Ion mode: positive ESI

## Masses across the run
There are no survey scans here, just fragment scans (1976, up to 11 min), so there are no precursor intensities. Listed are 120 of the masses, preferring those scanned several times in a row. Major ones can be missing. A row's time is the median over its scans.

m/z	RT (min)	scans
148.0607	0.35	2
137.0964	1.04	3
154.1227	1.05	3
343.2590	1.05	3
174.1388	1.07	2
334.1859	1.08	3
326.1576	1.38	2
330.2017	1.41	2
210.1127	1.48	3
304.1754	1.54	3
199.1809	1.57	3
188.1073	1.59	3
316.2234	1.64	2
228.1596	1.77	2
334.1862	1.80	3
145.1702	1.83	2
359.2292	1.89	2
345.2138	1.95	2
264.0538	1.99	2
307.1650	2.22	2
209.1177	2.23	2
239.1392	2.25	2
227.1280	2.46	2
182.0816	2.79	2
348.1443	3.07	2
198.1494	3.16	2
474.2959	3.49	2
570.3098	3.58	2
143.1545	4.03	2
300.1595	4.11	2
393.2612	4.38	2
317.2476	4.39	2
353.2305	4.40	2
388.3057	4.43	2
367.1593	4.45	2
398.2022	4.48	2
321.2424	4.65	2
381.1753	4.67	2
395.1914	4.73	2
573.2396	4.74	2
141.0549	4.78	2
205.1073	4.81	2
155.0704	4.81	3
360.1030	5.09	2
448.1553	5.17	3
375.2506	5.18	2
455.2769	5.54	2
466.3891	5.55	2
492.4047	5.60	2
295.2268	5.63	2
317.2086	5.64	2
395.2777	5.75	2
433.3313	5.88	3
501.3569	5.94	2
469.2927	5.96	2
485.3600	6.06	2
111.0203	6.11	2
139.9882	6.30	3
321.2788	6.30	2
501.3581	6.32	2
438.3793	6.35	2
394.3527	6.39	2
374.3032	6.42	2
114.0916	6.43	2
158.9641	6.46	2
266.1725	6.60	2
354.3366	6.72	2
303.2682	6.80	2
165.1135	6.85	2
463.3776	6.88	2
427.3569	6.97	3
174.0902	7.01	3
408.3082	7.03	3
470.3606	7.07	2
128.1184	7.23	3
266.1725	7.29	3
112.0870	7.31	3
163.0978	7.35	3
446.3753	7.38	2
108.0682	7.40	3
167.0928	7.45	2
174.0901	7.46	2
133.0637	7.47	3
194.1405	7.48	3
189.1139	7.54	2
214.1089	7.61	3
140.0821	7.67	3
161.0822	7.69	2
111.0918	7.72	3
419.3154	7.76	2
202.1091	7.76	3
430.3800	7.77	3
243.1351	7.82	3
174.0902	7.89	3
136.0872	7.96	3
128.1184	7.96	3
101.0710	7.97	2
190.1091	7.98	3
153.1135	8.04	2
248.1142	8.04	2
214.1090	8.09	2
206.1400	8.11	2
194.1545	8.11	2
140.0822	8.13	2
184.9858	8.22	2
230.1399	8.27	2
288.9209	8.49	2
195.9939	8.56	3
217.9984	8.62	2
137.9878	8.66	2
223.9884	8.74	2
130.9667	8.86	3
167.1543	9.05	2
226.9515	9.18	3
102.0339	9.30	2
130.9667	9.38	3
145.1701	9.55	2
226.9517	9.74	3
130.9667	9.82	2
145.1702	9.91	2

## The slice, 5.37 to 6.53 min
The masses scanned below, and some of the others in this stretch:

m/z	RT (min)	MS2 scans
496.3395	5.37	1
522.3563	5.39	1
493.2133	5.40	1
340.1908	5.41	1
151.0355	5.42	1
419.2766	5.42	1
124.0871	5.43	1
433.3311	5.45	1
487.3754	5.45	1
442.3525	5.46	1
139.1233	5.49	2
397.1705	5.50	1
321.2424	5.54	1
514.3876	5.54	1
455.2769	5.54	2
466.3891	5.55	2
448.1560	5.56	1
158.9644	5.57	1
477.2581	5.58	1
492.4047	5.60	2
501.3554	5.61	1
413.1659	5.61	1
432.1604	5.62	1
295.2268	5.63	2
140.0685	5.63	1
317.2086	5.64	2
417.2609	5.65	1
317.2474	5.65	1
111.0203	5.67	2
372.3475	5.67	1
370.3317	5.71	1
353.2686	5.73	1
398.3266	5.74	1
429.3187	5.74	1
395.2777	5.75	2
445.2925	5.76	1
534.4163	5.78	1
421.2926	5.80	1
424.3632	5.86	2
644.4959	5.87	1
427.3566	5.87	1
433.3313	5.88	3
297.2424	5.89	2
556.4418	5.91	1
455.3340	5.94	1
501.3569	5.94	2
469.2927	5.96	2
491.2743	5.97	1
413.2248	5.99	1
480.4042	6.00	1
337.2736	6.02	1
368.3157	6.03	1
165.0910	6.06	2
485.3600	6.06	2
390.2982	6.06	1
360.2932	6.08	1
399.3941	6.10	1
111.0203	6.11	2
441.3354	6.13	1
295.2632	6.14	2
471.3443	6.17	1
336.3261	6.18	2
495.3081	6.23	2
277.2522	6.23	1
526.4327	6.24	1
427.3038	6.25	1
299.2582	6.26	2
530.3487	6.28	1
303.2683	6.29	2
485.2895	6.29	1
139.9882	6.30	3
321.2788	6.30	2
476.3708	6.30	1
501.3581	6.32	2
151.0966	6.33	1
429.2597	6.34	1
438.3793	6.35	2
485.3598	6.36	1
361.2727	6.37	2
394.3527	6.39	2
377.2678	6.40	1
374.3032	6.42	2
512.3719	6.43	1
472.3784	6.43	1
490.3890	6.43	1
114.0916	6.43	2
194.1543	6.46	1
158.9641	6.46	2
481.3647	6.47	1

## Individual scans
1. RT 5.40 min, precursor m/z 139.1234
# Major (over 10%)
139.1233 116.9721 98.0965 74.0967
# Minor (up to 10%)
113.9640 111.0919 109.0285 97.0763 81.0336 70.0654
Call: Ion formula probably C8H15N2+. The call may need more than this one scan. (p = 0.73).
Annotated peaks: 70.0654 C4H8N+ (C4H7N lost); 74.0967 C4H12N+ (C4H3N lost); 97.0763 C5H9N2+ (C3H6 lost); 98.0965 C6H12N+ (C2H3N lost); 111.0919 C6H11N2+ (C2H4 lost); 139.1233 C8H15N2+ (precursor)

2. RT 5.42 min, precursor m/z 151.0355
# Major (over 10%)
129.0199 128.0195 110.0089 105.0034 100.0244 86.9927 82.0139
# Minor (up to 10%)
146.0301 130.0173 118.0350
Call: Probably not a sample metabolite as such: magnesium adduct ion, MgC5H7N2O2+. (p = 0.79)

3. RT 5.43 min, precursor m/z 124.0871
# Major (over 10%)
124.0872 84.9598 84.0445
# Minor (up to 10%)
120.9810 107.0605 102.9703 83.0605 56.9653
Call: Ion formula probably C6H10N3+. The call may need more than this one scan.

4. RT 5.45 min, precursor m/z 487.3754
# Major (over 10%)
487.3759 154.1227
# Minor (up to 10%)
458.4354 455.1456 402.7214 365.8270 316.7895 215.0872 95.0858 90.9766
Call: By mass alone: 154.1227 C9H16NO+, 95.0858 C7H11+. No confident formula. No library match.

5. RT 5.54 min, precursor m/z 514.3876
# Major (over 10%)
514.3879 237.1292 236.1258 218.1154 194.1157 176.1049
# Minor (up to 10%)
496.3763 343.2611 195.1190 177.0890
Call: Ion formula probably C30H53NNaO4+. This ion alone may not settle the call. (p = 0.83).
Annotated peaks: 176.1049 C9H15NNaO+; 177.0890 C9H14NaO2+; 194.1157 C9H17NNaO2+; 218.1154 C11H17NNaO2+; 236.1258 C11H19NNaO3+; 343.2611 C21H36NaO2+ (C9H17NO2 lost); 496.3763 C30H51NNaO3+ (H2O lost); 514.3879 C30H53NNaO4+ (precursor)

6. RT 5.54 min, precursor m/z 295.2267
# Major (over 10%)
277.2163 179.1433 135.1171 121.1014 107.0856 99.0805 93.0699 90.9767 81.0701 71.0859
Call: Lipid FA 18:3;O (C18H30O3, [M+H]+), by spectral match.
Annotated peaks: 71.0859 C5H11+; 81.0701 C6H9+; 93.0699 C7H9+; 99.0805 C6H11O+ (C12H20O2 lost); 107.0856 C8H11+ (C10H20O3 lost); 121.1014 C9H13+ (C9H18O3 lost); 135.1171 C10H15+ (C8H16O3 lost); 179.1433 C12H19O+ (C6H12O2 lost); 277.2163 C18H29O2+ (H2O lost)

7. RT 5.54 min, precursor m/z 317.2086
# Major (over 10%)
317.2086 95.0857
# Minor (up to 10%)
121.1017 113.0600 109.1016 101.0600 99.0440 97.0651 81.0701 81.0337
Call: Appears at about the same time as scan 6, and the two masses fit one molecule, C18H30O3, as [M+H]+ there and [M+Na]+ here. The ion is then C18H30NaO3+.
Annotated peaks: 81.0337 C5H5O+; 81.0701 C6H9+; 95.0857 C7H11+; 97.0651 C6H9O+; 99.0440 C5H7O2+; 101.0600 C5H9O2+; 109.1016 C8H13+; 113.0600 C6H9O2+; 121.1017 C9H13+ (C9H17NaO3 lost); 317.2086 C18H30NaO3+ (precursor)

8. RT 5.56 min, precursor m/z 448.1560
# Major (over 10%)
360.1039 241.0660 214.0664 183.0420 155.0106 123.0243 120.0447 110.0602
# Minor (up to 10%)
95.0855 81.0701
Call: Ion formula probably C26H23FNO5+. A better scan would help confirm this. (p = 0.70).
Annotated peaks: 81.0701 C6H9+; 95.0855 C7H11+; 110.0602 C6H8NO+; 120.0447 C7H6NO+; 123.0243 C7H4FO+; 214.0664 C13H9FNO+; 360.1039 C22H15FNO3+ (C4H8O2 lost)

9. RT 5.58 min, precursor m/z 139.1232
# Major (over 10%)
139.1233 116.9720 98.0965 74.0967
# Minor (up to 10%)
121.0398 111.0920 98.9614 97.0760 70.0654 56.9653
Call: Ion formula probably C8H15N2+. A better scan would help confirm this. (p = 0.72).
Annotated peaks: 70.0654 C4H8N+ (C4H7N lost); 74.0967 C4H12N+ (C4H3N lost); 97.0760 C5H9N2+ (C3H6 lost); 98.0965 C6H12N+ (C2H3N lost); 111.0920 C6H11N2+ (C2H4 lost); 139.1233 C8H15N2+ (precursor)

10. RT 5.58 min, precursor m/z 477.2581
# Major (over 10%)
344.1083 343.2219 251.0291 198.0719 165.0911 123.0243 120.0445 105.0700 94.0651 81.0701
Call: The ion is C21H43NaO8P+. This ion alone may not settle the call.

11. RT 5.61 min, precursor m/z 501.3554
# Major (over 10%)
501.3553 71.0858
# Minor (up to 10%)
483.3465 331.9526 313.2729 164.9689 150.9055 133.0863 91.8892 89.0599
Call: The ion is C29H50NaO5+. This ion alone may not settle the call.

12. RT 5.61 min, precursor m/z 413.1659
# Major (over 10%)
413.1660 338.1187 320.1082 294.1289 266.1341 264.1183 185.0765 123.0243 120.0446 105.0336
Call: Formula candidates: C23H23F2N2O3+, score 0.19. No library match.

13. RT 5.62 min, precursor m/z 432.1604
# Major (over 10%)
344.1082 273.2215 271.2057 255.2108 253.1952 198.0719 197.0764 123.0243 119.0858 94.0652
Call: By mass alone: 119.0858 C9H11+, 94.0652 C6H8N+. No confident formula. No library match.

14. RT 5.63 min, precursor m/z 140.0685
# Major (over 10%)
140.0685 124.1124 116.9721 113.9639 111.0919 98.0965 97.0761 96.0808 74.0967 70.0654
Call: By mass alone: 70.0654 C4H8N+. No confident formula. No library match.

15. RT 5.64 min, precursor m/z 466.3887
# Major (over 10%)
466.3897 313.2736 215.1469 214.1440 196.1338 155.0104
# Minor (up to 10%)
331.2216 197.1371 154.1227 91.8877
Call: Ion formula probably C28H52NO4+. (p = 0.73).
Annotated peaks: 154.1227 C9H16NO+; 196.1338 C11H18NO2+; 214.1440 C11H20NO3+; 313.2736 C19H37O3+ (C9H15NO lost); 466.3897 C28H52NO4+ (precursor)

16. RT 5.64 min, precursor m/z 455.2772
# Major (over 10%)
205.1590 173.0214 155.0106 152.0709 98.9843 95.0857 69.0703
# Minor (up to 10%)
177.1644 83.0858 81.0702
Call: Tentatively the lipid LPG O-15:1 (C21H43O8P, [M+H]+). (p = 0.65).
Annotated peaks: 69.0703 C5H9+; 81.0702 C6H9+; 83.0858 C6H11+; 95.0857 C7H11+; 98.9843 H4O4P+; 155.0106 C3H8O5P+; 173.0214 C3H10O6P+; 177.1644 C13H21+; 205.1590 C14H21O+

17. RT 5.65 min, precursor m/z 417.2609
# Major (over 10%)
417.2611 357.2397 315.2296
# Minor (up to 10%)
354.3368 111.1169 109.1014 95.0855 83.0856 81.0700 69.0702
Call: Ion formula probably C23H38NaO5+. (p = 0.57).
Annotated peaks: 69.0702 C5H9+; 81.0700 C6H9+; 83.0856 C6H11+; 95.0855 C7H11+; 109.1014 C8H13+; 111.1169 C8H15+; 315.2296 C19H32NaO2+ (C4H6O3 lost); 357.2397 C21H34NaO3+ (C2H4O2 lost); 417.2611 C23H38NaO5+ (precursor)

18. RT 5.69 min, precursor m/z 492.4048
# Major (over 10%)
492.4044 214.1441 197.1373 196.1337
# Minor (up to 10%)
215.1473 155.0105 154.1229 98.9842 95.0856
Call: Ion formula probably C30H54NO4+. (p = 0.85).
Annotated peaks: 95.0856 C7H11+; 154.1229 C9H16NO+; 196.1337 C11H18NO2+; 214.1441 C11H20NO3+; 492.4044 C30H54NO4+ (precursor)

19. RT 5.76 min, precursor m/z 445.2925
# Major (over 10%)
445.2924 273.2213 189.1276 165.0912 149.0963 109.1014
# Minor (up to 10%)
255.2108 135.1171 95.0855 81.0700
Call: Ion formula probably C22H46KO6+. This ion alone may not settle the call. (p = 0.72).
Annotated peaks: 81.0700 C6H9+; 95.0855 C7H11+; 109.1014 C8H13+; 135.1171 C10H15+; 149.0963 C10H13O+; 165.0912 C10H13O2+; 189.1276 C13H17O+; 273.2213 C19H29O+; 445.2924 C22H46KO6+ (precursor)

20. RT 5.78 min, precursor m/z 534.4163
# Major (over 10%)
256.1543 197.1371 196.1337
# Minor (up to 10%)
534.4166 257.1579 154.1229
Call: Ion formula probably C32H56NO5+. (p = 0.72).
Annotated peaks: 154.1229 C9H16NO+; 196.1337 C11H18NO2+; 256.1543 C13H22NO4+; 534.4166 C32H56NO5+ (precursor)

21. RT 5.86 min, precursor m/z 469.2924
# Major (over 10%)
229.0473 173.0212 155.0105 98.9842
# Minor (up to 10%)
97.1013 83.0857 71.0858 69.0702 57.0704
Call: [M+H]+ of LPG O-16:1, C22H45O8P. (p = 0.93).
Annotated peaks: 57.0704 C4H9+; 69.0702 C5H9+; 71.0858 C5H11+; 83.0857 C6H11+; 97.1013 C7H13+; 98.9842 H4O4P+; 155.0105 C3H8O5P+; 173.0212 C3H10O6P+; 229.0473 C6H14O7P+

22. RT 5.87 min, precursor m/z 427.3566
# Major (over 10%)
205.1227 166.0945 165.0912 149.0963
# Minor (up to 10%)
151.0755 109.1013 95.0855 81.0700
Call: Likely formula C29H46O2 ([M+H]+, ion C29H47O2+). (p = 0.71).
Chance of each structure for C29H46O2 [M+H]+: CC(C)=CCCC(C)=CCCC(C)CCCC1(C)CCc2c(C)c(O)c(C)c(C)c2O1, p=0.46; CC(C)=CCCC(C)=CCCC(C)=CCCC(C)CCc1c(C)c(O)c(C)c(C)c1O, p=0.06; not listed, p=0.48
Annotated peaks: 81.0700 C6H9+; 95.0855 C7H11+; 109.1013 C8H13+; 149.0963 C10H13O+; 151.0755 C9H11O2+; 165.0912 C10H13O2+; 205.1227 C13H17O2+

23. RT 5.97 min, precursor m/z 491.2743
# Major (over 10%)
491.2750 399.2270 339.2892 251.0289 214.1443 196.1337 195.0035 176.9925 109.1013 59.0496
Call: Appears at about the same time as scan 21, and the two masses fit one molecule, C22H45O8P, as [M+H]+ there and [M+Na]+ here. Tentatively the lipid LPG O-16:1 (C22H45O8P, [M+Na]+). A better scan would help confirm this. (p = 0.70).
Annotated peaks: 59.0496 C3H7O+; 109.1013 C8H13+; 176.9925 C3H7NaO5P+; 195.0035 C3H9NaO6P+; 251.0289 C6H13NaO7P+; 339.2892 C21H39O3+; 399.2270 C19H37NaO5P+ (C3H8O3 lost); 491.2750 C22H45NaO8P+ (precursor)

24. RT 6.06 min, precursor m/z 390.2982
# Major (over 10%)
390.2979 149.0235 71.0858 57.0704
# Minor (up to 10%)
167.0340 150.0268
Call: Ion formula probably C22H41NNaO3+.

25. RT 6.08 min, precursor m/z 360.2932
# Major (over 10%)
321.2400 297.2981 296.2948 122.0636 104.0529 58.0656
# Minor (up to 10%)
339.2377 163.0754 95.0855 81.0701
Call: By mass alone: 95.0855 C7H11+, 81.0701 C6H9+, 58.0656 C3H8N+. No confident formula. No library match.

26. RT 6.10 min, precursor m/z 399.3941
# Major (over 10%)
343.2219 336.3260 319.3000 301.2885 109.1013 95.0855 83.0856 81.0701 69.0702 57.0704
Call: By mass alone: 109.1013 C8H13+, 95.0855 C7H11+, 83.0856 C6H11+, 81.0701 C6H9+, 69.0702 C5H9+, 57.0704 C4H9+. No confident formula. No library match.

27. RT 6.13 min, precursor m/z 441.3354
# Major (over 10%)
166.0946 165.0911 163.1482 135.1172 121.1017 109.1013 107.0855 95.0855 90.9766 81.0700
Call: By mass alone: 163.1482 C12H19+, 135.1172 C10H15+, 121.1017 C9H13+, 109.1013 C8H13+, 107.0855 C8H11+, 95.0855 C7H11+, 81.0700 C6H9+. Formula candidates: C29H45O3+, score 0.29. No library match.

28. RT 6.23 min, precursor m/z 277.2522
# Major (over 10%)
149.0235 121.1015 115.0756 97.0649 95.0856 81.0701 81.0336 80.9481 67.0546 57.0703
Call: By mass alone: 121.1015 C9H13+, 97.0649 C6H9O+, 95.0856 C7H11+, 81.0701 C6H9+, 81.0336 C5H5O+, 67.0546 C5H7+, 57.0703 C4H9+. No confident formula. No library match.

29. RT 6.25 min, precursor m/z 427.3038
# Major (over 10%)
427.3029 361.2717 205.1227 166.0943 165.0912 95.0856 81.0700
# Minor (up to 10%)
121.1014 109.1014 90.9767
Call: By mass alone: 165.0912 C10H13O2+, 121.1014 C9H13+, 109.1014 C8H13+, 95.0856 C7H11+, 81.0700 C6H9+. No confident formula. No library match.

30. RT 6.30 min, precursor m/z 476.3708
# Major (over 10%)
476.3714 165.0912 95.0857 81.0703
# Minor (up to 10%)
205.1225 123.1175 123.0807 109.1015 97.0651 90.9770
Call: By mass alone: 165.0912 C10H13O2+, 123.1175 C9H15+, 123.0807 C8H11O+, 109.1015 C8H13+, 97.0651 C6H9O+, 95.0857 C7H11+, 81.0703 C6H9+. No confident formula. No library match.

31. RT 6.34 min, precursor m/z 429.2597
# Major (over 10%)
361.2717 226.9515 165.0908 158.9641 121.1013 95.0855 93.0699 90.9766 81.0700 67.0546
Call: By mass alone: 121.1013 C9H13+, 95.0855 C7H11+, 93.0699 C7H9+, 81.0700 C6H9+, 67.0546 C5H7+. No confident formula. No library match.

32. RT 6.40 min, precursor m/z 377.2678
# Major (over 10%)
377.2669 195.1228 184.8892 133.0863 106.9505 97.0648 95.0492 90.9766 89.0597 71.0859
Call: By mass alone: 133.0863 C6H13O3+, 97.0648 C6H9O+, 95.0492 C6H7O+, 89.0597 C4H9O2+, 71.0859 C5H11+. No confident formula. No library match.

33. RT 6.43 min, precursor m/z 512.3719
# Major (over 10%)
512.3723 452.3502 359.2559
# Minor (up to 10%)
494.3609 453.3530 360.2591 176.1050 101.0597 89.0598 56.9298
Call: Ion formula probably C30H51NNaO4+. This ion alone may not settle the call. (p = 0.90).
Annotated peaks: 101.0597 C5H9O2+; 176.1050 C9H15NNaO+; 359.2559 C21H36NaO3+ (C9H15NO lost); 452.3502 C28H47NNaO2+ (C2H4O2 lost); 494.3609 C30H49NNaO3+ (H2O lost); 512.3723 C30H51NNaO4+ (precursor)

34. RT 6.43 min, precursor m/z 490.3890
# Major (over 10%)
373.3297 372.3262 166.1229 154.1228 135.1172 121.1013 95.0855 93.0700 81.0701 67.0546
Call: Likely formula C30H51NO4 ([M+H]+, ion C30H52NO4+). (p = 0.70).
Annotated peaks: 67.0546 C5H7+; 81.0701 C6H9+; 93.0700 C7H9+; 95.0855 C7H11+; 121.1013 C9H13+; 135.1172 C10H15+; 154.1228 C9H16NO+; 166.1229 C10H16NO+; 372.3262 C25H42NO+ (C5H10O3 lost)

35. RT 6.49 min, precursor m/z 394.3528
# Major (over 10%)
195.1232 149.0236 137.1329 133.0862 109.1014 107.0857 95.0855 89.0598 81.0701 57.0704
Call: Ion formula probably C21H48NO5+. (p = 0.56).
Chance of each structure for C21H44O5 [M+NH4]+: 2-[2-[2-(2-tridecoxyethoxy)ethoxy]ethoxy]ethanol, CCCCCCCCCCCCCOCCOCCOCCOCCO, p=0.39; not listed, p=0.61
Annotated peaks: 57.0704 C4H9+; 81.0701 C6H9+; 95.0855 C7H11+; 107.0857 C8H11+; 109.1014 C8H13+; 137.1329 C10H17+; 195.1232 C8H19O5+ (C13H29N lost)

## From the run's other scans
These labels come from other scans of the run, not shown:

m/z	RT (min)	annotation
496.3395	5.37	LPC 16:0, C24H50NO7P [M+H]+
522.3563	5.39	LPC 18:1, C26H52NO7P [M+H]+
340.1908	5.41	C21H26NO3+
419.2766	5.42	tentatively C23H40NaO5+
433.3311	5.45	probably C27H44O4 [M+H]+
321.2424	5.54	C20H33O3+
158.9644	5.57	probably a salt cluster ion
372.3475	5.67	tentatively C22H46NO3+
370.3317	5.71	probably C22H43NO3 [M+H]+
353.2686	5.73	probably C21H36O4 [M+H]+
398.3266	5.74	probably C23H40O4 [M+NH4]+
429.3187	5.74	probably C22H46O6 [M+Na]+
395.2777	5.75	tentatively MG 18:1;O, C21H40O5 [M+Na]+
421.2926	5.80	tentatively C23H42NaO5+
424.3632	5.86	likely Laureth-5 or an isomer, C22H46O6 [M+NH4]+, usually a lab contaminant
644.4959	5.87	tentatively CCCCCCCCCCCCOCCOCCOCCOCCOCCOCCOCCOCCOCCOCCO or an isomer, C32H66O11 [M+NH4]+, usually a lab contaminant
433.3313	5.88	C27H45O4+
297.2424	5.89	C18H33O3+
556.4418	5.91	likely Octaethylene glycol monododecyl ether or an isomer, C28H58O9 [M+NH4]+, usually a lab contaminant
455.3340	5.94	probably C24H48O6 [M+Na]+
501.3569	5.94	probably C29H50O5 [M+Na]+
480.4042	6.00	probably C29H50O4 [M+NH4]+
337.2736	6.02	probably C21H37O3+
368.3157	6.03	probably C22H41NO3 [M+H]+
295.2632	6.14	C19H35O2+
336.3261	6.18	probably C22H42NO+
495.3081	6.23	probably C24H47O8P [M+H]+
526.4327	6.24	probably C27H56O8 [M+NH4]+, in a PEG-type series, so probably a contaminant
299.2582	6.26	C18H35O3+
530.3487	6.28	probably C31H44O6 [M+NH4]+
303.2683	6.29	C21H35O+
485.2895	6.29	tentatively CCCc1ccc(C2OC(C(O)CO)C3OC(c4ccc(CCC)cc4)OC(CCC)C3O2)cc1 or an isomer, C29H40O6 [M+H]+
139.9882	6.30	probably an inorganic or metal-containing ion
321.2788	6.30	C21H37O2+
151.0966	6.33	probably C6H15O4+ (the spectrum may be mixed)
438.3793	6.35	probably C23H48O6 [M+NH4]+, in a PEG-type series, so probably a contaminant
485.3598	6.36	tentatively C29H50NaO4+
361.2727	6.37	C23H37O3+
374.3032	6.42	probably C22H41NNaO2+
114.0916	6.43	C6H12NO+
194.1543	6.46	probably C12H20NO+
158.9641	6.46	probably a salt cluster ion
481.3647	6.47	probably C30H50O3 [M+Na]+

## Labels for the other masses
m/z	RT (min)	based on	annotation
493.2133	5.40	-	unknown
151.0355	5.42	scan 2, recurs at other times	probably a magnesium adduct ion (perhaps background, or a peak's tail)
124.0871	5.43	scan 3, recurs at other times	tentatively C6H10N3+ (perhaps background, or a peak's tail)
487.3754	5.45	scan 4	unknown
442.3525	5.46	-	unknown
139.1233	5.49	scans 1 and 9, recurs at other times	tentatively C8H15N2+ (perhaps background, or a peak's tail)
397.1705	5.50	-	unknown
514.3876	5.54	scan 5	tentatively C30H53NNaO4+
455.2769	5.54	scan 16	tentatively LPG O-15:1, C21H43O8P [M+H]+
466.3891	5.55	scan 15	tentatively C28H52NO4+
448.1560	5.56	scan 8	tentatively C26H23FNO5+
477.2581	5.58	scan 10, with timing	probably [M+Na]+ of the molecule that gives 455.2769 (tentatively LPG O-15:1)
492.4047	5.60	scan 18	tentatively C30H54NO4+
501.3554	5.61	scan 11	probably C29H50NaO5+
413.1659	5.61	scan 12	unknown
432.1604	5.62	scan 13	unknown
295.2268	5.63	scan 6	putatively FA 18:3;O, C18H30O3 [M+H]+
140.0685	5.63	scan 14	unknown
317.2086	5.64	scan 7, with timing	probably [M+Na]+ of the molecule that gives 295.2268 (putatively FA 18:3;O)
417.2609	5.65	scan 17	tentatively C23H38NaO5+
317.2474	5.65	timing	probably [M+H-2H2O]+ of the molecule that gives 353.2686 (C21H36O4)
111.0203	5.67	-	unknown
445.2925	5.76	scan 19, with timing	probably [M+K]+ of the molecule that gives 429.3187 (C22H46O6)
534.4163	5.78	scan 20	tentatively C32H56NO5+
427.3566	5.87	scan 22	probably C29H46O2 [M+H]+
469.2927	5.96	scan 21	LPG O-16:1, C22H45O8P [M+H]+
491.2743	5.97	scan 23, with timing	probably [M+Na]+ of the molecule that gives 469.2927 (LPG O-16:1)
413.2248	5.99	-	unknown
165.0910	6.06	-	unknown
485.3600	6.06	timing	probably [M+Na]+ of the molecule that gives 480.4042 (C29H50O4)
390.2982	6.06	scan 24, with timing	probably [M+Na]+ of the molecule that gives 368.3157 (C22H41NO3)
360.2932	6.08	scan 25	unknown
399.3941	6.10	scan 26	unknown
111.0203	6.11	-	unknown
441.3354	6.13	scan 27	unknown
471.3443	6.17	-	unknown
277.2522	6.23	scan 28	unknown
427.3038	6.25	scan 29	unknown
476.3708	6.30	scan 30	unknown
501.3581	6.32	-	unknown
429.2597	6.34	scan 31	unknown
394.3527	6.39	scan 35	tentatively C21H48NO5+, in a PEG-type series, so probably a contaminant
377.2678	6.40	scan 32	unknown
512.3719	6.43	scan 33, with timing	probably [M+Na]+ of the molecule that gives 490.3890 (C30H51NO4)
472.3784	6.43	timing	probably [M+H-H2O]+ of the molecule that gives 490.3890 (C30H51NO4)
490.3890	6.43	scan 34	probably C30H51NO4 [M+H]+

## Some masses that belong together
- At 5.54 min, 2 masses probably come from one molecule, tentatively LPG O-15:1 (C21H43O8P): 455.2769 [M+H]+ and 477.2581 [M+Na]+.
- At 5.63 min, 2 masses probably come from one molecule, putatively FA 18:3;O (C18H30O3): 295.2268 [M+H]+ and 317.2086 [M+Na]+.
- At 5.73 min, 2 masses probably come from one molecule, C21H36O4: 353.2686 [M+H]+ and 317.2474 [M+H-2H2O]+.
- At 5.74 min, 2 masses probably come from one molecule, C22H46O6: 429.3187 [M+Na]+ and 445.2925 [M+K]+.
- At 5.96 min, 2 masses probably come from one molecule, LPG O-16:1 (C22H45O8P): 469.2927 [M+H]+ and 491.2743 [M+Na]+.
- At 6.00 min, 2 masses probably come from one molecule, C29H50O4: 480.4042 [M+NH4]+ and 485.3600 [M+Na]+.
- At 6.03 min, 2 masses probably come from one molecule, C22H41NO3: 368.3157 [M+H]+ and 390.2982 [M+Na]+.
- At 6.43 min, 3 masses probably come from one molecule, C30H51NO4: 490.3890 [M+H]+, 512.3719 [M+Na]+ and 472.3784 [M+H-H2O]+.